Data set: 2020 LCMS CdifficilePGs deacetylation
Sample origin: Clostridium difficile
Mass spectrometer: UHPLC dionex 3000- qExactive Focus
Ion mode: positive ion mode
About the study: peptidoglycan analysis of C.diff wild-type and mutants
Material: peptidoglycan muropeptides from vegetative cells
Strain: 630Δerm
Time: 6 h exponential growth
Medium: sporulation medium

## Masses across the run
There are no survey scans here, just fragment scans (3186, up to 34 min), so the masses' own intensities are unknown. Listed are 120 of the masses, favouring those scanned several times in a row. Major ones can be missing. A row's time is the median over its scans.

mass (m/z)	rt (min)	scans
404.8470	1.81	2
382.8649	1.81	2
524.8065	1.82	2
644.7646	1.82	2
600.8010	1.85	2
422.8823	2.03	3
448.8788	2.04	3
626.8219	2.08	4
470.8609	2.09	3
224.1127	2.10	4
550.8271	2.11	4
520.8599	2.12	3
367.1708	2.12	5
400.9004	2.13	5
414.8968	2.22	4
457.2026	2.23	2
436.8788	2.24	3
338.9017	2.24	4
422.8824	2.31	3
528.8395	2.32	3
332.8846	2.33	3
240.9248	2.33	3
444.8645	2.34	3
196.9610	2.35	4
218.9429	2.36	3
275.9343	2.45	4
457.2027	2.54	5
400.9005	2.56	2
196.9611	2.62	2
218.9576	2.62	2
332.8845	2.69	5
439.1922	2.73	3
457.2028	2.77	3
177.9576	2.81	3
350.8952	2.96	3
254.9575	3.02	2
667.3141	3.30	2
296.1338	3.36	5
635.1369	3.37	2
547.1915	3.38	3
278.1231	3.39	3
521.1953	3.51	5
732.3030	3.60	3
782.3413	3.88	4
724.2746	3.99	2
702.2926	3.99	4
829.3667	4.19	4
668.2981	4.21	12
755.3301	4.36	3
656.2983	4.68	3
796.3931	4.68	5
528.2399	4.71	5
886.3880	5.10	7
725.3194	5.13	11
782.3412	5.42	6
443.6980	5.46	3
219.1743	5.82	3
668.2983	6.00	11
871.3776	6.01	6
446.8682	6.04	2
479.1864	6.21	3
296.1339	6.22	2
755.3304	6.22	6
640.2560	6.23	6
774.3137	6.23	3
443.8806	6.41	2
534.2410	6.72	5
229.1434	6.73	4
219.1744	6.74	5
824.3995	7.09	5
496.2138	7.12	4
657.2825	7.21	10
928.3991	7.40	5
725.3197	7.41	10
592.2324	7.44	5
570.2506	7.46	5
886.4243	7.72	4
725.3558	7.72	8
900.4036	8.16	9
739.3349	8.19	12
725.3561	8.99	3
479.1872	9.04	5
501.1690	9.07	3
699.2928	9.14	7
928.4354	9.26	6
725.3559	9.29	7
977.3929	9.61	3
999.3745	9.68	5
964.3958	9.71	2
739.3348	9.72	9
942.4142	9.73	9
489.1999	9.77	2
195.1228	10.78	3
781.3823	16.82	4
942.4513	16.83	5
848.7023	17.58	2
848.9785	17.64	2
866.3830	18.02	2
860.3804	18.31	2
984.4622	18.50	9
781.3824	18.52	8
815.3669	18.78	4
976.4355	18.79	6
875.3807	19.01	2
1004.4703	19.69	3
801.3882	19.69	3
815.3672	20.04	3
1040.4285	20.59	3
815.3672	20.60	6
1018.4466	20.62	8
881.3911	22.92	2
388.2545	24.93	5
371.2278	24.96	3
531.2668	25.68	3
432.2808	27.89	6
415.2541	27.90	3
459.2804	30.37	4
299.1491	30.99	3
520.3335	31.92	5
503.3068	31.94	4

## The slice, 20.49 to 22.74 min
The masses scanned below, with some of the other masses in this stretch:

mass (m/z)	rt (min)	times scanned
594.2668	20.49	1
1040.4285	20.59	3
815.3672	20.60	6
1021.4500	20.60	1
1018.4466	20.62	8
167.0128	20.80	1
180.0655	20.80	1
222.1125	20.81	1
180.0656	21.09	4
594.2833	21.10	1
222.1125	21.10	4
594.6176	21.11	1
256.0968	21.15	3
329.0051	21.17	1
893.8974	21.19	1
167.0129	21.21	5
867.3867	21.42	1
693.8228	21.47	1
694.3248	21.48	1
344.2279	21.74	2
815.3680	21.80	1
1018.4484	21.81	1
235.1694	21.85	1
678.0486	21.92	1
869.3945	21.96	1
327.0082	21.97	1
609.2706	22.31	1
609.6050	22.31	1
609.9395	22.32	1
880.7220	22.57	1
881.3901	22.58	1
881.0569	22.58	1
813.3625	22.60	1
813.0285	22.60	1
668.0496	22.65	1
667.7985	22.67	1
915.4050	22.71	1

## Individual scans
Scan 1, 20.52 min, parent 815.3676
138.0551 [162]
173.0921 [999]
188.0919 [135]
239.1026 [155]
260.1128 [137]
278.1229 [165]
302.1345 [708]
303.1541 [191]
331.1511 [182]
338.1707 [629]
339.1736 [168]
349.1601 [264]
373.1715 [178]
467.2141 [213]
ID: Small ions: 173.0921 C7H13N2O3+, 138.0551 C7H8NO2+.

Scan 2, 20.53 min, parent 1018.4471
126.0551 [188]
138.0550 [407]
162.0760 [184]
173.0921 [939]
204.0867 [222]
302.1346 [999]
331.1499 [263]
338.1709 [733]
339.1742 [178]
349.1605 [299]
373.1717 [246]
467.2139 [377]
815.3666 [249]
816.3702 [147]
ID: Small ions: 173.0921 C7H13N2O3+, 138.0550 C7H8NO2+, 126.0551 C6H8NO2+.

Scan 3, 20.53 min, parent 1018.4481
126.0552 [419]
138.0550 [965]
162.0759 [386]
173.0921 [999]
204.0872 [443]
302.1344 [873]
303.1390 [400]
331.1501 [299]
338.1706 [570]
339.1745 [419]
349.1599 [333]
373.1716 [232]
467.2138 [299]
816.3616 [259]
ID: Small ions: 173.0921 C7H13N2O3+, 138.0550 C7H8NO2+, 126.0552 C6H8NO2+.

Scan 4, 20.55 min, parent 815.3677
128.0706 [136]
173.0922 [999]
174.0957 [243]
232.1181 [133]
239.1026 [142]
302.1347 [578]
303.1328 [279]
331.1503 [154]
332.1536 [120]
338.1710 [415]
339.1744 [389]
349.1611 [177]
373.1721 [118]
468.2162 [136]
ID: Small ions: 173.0922 C7H13N2O3+, 128.0706 C6H10NO2+.

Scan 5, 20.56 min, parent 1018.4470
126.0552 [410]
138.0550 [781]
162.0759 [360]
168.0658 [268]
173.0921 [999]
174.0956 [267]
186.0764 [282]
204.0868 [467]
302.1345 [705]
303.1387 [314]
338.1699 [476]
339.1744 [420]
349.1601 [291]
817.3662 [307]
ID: Small ions: 173.0921 C7H13N2O3+, 168.0658 C8H10NO3+, 138.0550 C7H8NO2+, 126.0552 C6H8NO2+.

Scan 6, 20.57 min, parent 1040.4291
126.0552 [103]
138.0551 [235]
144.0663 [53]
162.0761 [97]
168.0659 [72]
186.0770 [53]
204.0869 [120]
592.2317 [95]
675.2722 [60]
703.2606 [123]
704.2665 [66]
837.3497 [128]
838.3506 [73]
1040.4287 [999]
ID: Small ions: 168.0659 C8H10NO3+, 144.0663 C6H10NO3+, 138.0551 C7H8NO2+, 126.0552 C6H8NO2+.

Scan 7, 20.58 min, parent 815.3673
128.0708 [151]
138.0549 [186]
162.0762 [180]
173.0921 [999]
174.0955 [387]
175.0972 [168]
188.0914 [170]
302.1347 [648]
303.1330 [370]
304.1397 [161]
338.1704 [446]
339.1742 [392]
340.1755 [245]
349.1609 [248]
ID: Small ions: 173.0921 C7H13N2O3+, 128.0708 C6H10NO2+.

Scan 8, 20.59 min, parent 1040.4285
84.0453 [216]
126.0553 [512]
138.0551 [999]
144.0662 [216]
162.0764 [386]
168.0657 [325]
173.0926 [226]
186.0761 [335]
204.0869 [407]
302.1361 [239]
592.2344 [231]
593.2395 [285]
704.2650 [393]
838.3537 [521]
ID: Small ions: 173.0926 C7H13N2O3+, 168.0657 C8H10NO3+, 144.0662 C6H10NO3+, 138.0551 C7H8NO2+, 126.0553 C6H8NO2+, 84.0453 C4H6NO+. Possible markers: 84.0453 (glutamate or glutamine fragment).

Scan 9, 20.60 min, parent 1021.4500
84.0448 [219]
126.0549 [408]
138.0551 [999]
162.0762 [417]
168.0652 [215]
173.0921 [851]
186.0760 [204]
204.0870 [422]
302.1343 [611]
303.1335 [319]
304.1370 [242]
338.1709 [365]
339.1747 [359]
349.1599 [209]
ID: Small ions: 173.0921 C7H13N2O3+, 138.0551 C7H8NO2+, 84.0448 C4H6NO+. Possible markers: 84.0448 (glutamate or glutamine fragment).

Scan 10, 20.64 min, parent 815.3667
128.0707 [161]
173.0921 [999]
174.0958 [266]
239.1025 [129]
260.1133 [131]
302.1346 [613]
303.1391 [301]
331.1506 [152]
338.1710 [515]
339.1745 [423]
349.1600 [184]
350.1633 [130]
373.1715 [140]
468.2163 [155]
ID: Small ions: 173.0921 C7H13N2O3+, 128.0707 C6H10NO2+.

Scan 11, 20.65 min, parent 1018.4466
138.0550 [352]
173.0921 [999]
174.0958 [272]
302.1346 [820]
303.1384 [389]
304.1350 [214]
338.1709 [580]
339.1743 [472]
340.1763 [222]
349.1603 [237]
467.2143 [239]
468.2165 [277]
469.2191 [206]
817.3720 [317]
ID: Small ions: 173.0921 C7H13N2O3+, 138.0550 C7H8NO2+.

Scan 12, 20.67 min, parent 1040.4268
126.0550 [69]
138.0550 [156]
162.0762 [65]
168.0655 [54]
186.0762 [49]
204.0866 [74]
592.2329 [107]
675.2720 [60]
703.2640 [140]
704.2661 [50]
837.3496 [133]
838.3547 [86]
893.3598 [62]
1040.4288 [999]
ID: Small ions: 138.0550 C7H8NO2+.

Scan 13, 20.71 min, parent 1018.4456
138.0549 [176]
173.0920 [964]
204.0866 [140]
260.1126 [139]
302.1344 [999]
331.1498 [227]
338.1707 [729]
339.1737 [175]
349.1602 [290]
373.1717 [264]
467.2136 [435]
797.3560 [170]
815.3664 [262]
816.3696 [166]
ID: Small ions: 173.0920 C7H13N2O3+.

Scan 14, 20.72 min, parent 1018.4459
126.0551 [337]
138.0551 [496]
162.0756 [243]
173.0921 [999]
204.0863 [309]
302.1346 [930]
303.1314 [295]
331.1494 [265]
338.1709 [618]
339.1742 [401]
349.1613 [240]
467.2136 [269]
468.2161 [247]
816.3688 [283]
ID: Small ions: 173.0921 C7H13N2O3+, 138.0551 C7H8NO2+, 126.0551 C6H8NO2+.

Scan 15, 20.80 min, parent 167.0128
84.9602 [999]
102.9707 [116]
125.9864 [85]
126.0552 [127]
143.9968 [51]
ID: Reads as calcium adduct ion (CaC5H7N2O2+). Estimated probability 0.89.

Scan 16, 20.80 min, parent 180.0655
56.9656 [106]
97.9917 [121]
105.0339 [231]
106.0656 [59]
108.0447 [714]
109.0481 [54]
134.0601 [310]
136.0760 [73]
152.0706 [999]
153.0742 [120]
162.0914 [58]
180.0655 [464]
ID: C9H10NO3+; most likely C9H9NO3 as [M+H]+. No structure assigned. Estimated probability 0.89.
Peak formulas, by exact mass:
- 105.0339 = C7H5O+ loss of C2H5NO2
- 106.0656 = C7H8N+ loss of C2H2O3
- 108.0447 = C6H6NO+ loss of C3H4O2
- 134.0601 = C8H8NO+ loss of CH2O2
- 136.0760 = C8H10NO+ loss of CO2
- 152.0706 = C8H10NO2+ loss of CO
- 180.0655 = C9H10NO3+ precursor

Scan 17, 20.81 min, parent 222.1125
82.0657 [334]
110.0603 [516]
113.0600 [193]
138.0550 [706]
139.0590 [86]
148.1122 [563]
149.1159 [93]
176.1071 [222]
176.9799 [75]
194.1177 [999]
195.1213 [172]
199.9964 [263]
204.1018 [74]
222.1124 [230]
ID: C12H16NO3+; most likely C12H15NO3 as [M+H]+. No structure assigned. Estimated probability 0.82.
Peak formulas, by exact mass:
- 82.0657 = C5H8N+
- 110.0603 = C6H8NO+
- 113.0600 = C6H9O2+
- 138.0550 = C7H8NO2+ loss of C5H8O
- 148.1122 = C10H14N+ loss of C2H2O3
- 176.1071 = C11H14NO+ loss of CH2O2
- 194.1177 = C11H16NO2+ loss of CO
- 204.1018 = C12H14NO2+ loss of H2O
- 222.1124 = C12H16NO3+ precursor

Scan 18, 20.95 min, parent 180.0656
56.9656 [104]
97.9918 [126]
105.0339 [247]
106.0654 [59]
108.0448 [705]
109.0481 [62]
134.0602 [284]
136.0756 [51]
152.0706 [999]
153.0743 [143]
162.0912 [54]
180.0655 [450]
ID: C9H10NO3+; most likely C9H9NO3 as [M+H]+. No structure assigned. Estimated probability 0.89.
Peak formulas, by exact mass:
- 105.0339 = C7H5O+ loss of C2H5NO2
- 106.0654 = C7H8N+ loss of C2H2O3
- 108.0448 = C6H6NO+ loss of C3H4O2
- 134.0602 = C8H8NO+ loss of CH2O2
- 136.0756 = C8H10NO+ loss of CO2
- 152.0706 = C8H10NO2+ loss of CO
- 180.0655 = C9H10NO3+ precursor

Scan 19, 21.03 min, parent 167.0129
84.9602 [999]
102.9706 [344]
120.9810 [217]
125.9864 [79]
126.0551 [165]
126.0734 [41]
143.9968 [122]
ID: Reads as calcium adduct ion (CaC5H7N2O2+). Estimated probability 0.89.

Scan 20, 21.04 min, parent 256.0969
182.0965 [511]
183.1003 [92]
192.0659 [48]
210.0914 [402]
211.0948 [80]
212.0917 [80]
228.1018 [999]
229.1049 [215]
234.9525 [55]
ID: Tentative composition C15H14NO3+. Estimated probability 0.77.
Peak formulas, by exact mass:
- 182.0965 = C13H12N+ loss of C2H2O3
- 192.0659 = C10H10NO3+ loss of C5H4
- 210.0914 = C14H12NO+ loss of CH2O2
- 228.1018 = C14H14NO2+ loss of CO

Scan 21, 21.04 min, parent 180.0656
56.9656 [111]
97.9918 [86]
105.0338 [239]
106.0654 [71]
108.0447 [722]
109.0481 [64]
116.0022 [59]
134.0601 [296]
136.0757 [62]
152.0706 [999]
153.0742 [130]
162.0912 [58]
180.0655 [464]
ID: C9H10NO3+; most likely C9H9NO3 as [M+H]+. No structure assigned. Estimated probability 0.89.
Peak formulas, by exact mass:
- 105.0338 = C7H5O+ loss of C2H5NO2
- 106.0654 = C7H8N+ loss of C2H2O3
- 108.0447 = C6H6NO+ loss of C3H4O2
- 134.0601 = C8H8NO+ loss of CH2O2
- 136.0757 = C8H10NO+ loss of CO2
- 152.0706 = C8H10NO2+ loss of CO
- 180.0655 = C9H10NO3+ precursor

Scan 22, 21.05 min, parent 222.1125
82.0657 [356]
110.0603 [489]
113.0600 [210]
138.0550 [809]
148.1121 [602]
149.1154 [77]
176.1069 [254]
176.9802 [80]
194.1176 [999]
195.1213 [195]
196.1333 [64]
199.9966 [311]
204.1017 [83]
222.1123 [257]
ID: C12H16NO3+; most likely C12H15NO3 as [M+H]+. No structure assigned. Estimated probability 0.82.
Peak formulas, by exact mass:
- 82.0657 = C5H8N+
- 110.0603 = C6H8NO+
- 113.0600 = C6H9O2+
- 138.0550 = C7H8NO2+ loss of C5H8O
- 148.1121 = C10H14N+ loss of C2H2O3
- 176.1069 = C11H14NO+ loss of CH2O2
- 194.1176 = C11H16NO2+ loss of CO
- 204.1017 = C12H14NO2+ loss of H2O
- 222.1123 = C12H16NO3+ precursor

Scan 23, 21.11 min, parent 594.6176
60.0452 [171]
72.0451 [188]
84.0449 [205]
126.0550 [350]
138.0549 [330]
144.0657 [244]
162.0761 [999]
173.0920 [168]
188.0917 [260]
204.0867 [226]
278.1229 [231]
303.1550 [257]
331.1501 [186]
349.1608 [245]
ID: Small ions: 173.0920 C7H13N2O3+, 144.0657 C6H10NO3+, 126.0550 C6H8NO2+, 84.0449 C4H6NO+, 72.0451 C3H6NO+, 60.0452 C2H6NO+. Possible markers: 84.0449 (glutamate or glutamine fragment).

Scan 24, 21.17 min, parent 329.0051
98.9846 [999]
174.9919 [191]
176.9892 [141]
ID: C10H14KN2O4S2+; most likely C10H14N2O4S2 as [M+K]+. No structure assigned. Estimated probability 0.93. Class: Benzene and substituted derivatives. A better scan would help confirm this.
Peak formulas, by exact mass:
- 98.9846 = C2H4KO2+
- 176.9892 = C6H6KN2S+

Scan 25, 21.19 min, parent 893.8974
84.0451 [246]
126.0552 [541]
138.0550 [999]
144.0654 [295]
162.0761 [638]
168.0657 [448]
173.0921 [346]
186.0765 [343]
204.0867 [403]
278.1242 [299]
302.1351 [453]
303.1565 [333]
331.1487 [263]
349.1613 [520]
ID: Small ions: 173.0921 C7H13N2O3+, 144.0654 C6H10NO3+, 138.0550 C7H8NO2+, 126.0552 C6H8NO2+, 84.0451 C4H6NO+. Possible markers: 84.0451 (glutamate or glutamine fragment).

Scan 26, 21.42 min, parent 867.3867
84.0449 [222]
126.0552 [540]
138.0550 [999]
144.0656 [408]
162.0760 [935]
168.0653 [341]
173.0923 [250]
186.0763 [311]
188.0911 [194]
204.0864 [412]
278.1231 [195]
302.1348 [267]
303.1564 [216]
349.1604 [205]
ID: Small ions: 173.0923 C7H13N2O3+, 144.0656 C6H10NO3+, 126.0552 C6H8NO2+, 84.0449 C4H6NO+. Possible markers: 84.0449 (glutamate or glutamine fragment).

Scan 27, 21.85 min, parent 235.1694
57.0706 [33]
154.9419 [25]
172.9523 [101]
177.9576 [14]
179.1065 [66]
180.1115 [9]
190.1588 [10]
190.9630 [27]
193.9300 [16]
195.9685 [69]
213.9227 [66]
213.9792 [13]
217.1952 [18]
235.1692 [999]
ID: Losses from the precursor: C4H8 to 179.1065. Small ions: 57.0706 C4H9+.

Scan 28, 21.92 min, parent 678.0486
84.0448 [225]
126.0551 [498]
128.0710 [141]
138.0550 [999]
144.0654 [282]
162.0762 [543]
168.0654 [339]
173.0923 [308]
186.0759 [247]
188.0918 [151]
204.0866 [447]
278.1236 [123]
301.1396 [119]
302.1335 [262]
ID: Small ions: 173.0923 C7H13N2O3+, 144.0654 C6H10NO3+, 138.0550 C7H8NO2+, 128.0710 C6H10NO2+, 126.0551 C6H8NO2+, 84.0448 C4H6NO+. Possible markers: 84.0448 (glutamate or glutamine fragment).

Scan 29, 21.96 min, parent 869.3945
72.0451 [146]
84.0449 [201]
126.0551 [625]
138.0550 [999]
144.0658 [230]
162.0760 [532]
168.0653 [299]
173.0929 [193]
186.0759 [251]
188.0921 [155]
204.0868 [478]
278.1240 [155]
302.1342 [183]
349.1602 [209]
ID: Small ions: 173.0929 C7H13N2O3+, 144.0658 C6H10NO3+, 126.0551 C6H8NO2+, 84.0449 C4H6NO+, 72.0451 C3H6NO+. Possible markers: 84.0449 (glutamate or glutamine fragment).

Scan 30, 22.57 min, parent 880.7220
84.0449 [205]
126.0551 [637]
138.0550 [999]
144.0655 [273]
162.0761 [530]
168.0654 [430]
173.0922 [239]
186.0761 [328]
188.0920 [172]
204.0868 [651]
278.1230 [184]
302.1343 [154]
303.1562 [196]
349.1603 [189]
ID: Small ions: 173.0922 C7H13N2O3+, 144.0655 C6H10NO3+, 138.0550 C7H8NO2+, 126.0551 C6H8NO2+, 84.0449 C4H6NO+. Possible markers: 84.0449 (glutamate or glutamine fragment).

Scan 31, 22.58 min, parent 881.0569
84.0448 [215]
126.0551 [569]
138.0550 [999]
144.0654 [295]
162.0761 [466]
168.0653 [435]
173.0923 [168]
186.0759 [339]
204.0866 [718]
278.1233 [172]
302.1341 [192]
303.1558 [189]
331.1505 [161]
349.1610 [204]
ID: Small ions: 173.0923 C7H13N2O3+, 144.0654 C6H10NO3+, 126.0551 C6H8NO2+, 84.0448 C4H6NO+. Possible markers: 84.0448 (glutamate or glutamine fragment).

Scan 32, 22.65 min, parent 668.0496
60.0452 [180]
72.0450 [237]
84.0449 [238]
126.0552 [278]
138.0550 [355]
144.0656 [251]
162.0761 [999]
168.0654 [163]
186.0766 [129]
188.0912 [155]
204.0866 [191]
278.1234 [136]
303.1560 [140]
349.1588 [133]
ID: Small ions: 144.0656 C6H10NO3+, 138.0550 C7H8NO2+, 126.0552 C6H8NO2+, 84.0449 C4H6NO+, 72.0450 C3H6NO+, 60.0452 C2H6NO+. Possible markers: 84.0449 (glutamate or glutamine fragment).

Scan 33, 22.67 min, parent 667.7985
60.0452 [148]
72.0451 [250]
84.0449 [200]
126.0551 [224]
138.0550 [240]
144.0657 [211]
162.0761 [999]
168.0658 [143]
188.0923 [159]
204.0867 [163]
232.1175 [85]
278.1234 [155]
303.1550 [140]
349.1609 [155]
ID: Small ions: 168.0658 C8H10NO3+, 144.0657 C6H10NO3+, 138.0550 C7H8NO2+, 126.0551 C6H8NO2+, 84.0449 C4H6NO+, 72.0451 C3H6NO+, 60.0452 C2H6NO+. Possible markers: 84.0449 (glutamate or glutamine fragment).

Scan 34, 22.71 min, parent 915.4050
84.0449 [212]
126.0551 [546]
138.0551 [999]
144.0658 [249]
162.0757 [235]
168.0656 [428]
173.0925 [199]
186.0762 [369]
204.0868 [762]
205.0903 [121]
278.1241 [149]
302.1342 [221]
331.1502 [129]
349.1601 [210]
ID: Tentative composition C42H63N2O20+. Estimated probability 0.77.
Peak formulas, by exact mass:
- 84.0449 = C4H6NO+
- 126.0551 = C6H8NO2+
- 138.0551 = C7H8NO2+
- 144.0658 = C6H10NO3+
- 162.0757 = C6H12NO4+
- 168.0656 = C8H10NO3+
- 173.0925 = C7H13N2O3+
- 186.0762 = C8H12NO4+
- 204.0868 = C8H14NO5+
- 278.1241 = C11H20NO7+

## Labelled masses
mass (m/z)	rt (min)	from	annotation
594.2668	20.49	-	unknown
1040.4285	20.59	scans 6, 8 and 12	unknown
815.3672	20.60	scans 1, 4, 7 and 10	unknown
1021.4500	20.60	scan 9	unknown
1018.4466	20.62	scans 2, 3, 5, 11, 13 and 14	unknown
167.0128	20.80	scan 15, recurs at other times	probably a calcium adduct ion (perhaps background, or a peak's tail)
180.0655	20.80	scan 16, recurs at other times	probably C9H9NO3 [M+H]+ (perhaps background, or a peak's tail)
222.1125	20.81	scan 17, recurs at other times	probably C12H15NO3 [M+H]+ (perhaps background, or a peak's tail)
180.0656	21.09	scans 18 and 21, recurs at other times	probably C9H9NO3 [M+H]+ (perhaps background, or a peak's tail)
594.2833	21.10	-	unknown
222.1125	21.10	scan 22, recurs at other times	probably C12H15NO3 [M+H]+ (perhaps background, or a peak's tail)
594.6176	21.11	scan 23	unknown
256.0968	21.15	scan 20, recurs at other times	tentatively C15H14NO3+ (perhaps background, or a peak's tail)
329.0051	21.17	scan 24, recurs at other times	probably C10H14N2O4S2 [M+K]+ (perhaps background, or a peak's tail)
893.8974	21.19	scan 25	unknown
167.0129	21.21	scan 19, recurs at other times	probably a calcium adduct ion (perhaps background, or a peak's tail)
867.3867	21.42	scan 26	unknown
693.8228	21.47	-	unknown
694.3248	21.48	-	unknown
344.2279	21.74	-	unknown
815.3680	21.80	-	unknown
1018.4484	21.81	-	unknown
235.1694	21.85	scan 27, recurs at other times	unknown (perhaps background, or a peak's tail)
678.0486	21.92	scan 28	unknown
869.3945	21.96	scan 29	unknown
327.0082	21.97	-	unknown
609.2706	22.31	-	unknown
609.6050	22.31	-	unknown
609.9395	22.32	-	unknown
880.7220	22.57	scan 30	unknown
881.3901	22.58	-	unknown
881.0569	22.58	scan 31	unknown
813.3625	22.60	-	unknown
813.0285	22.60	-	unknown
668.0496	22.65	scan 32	unknown
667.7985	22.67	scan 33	unknown
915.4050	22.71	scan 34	tentatively C42H63N2O20+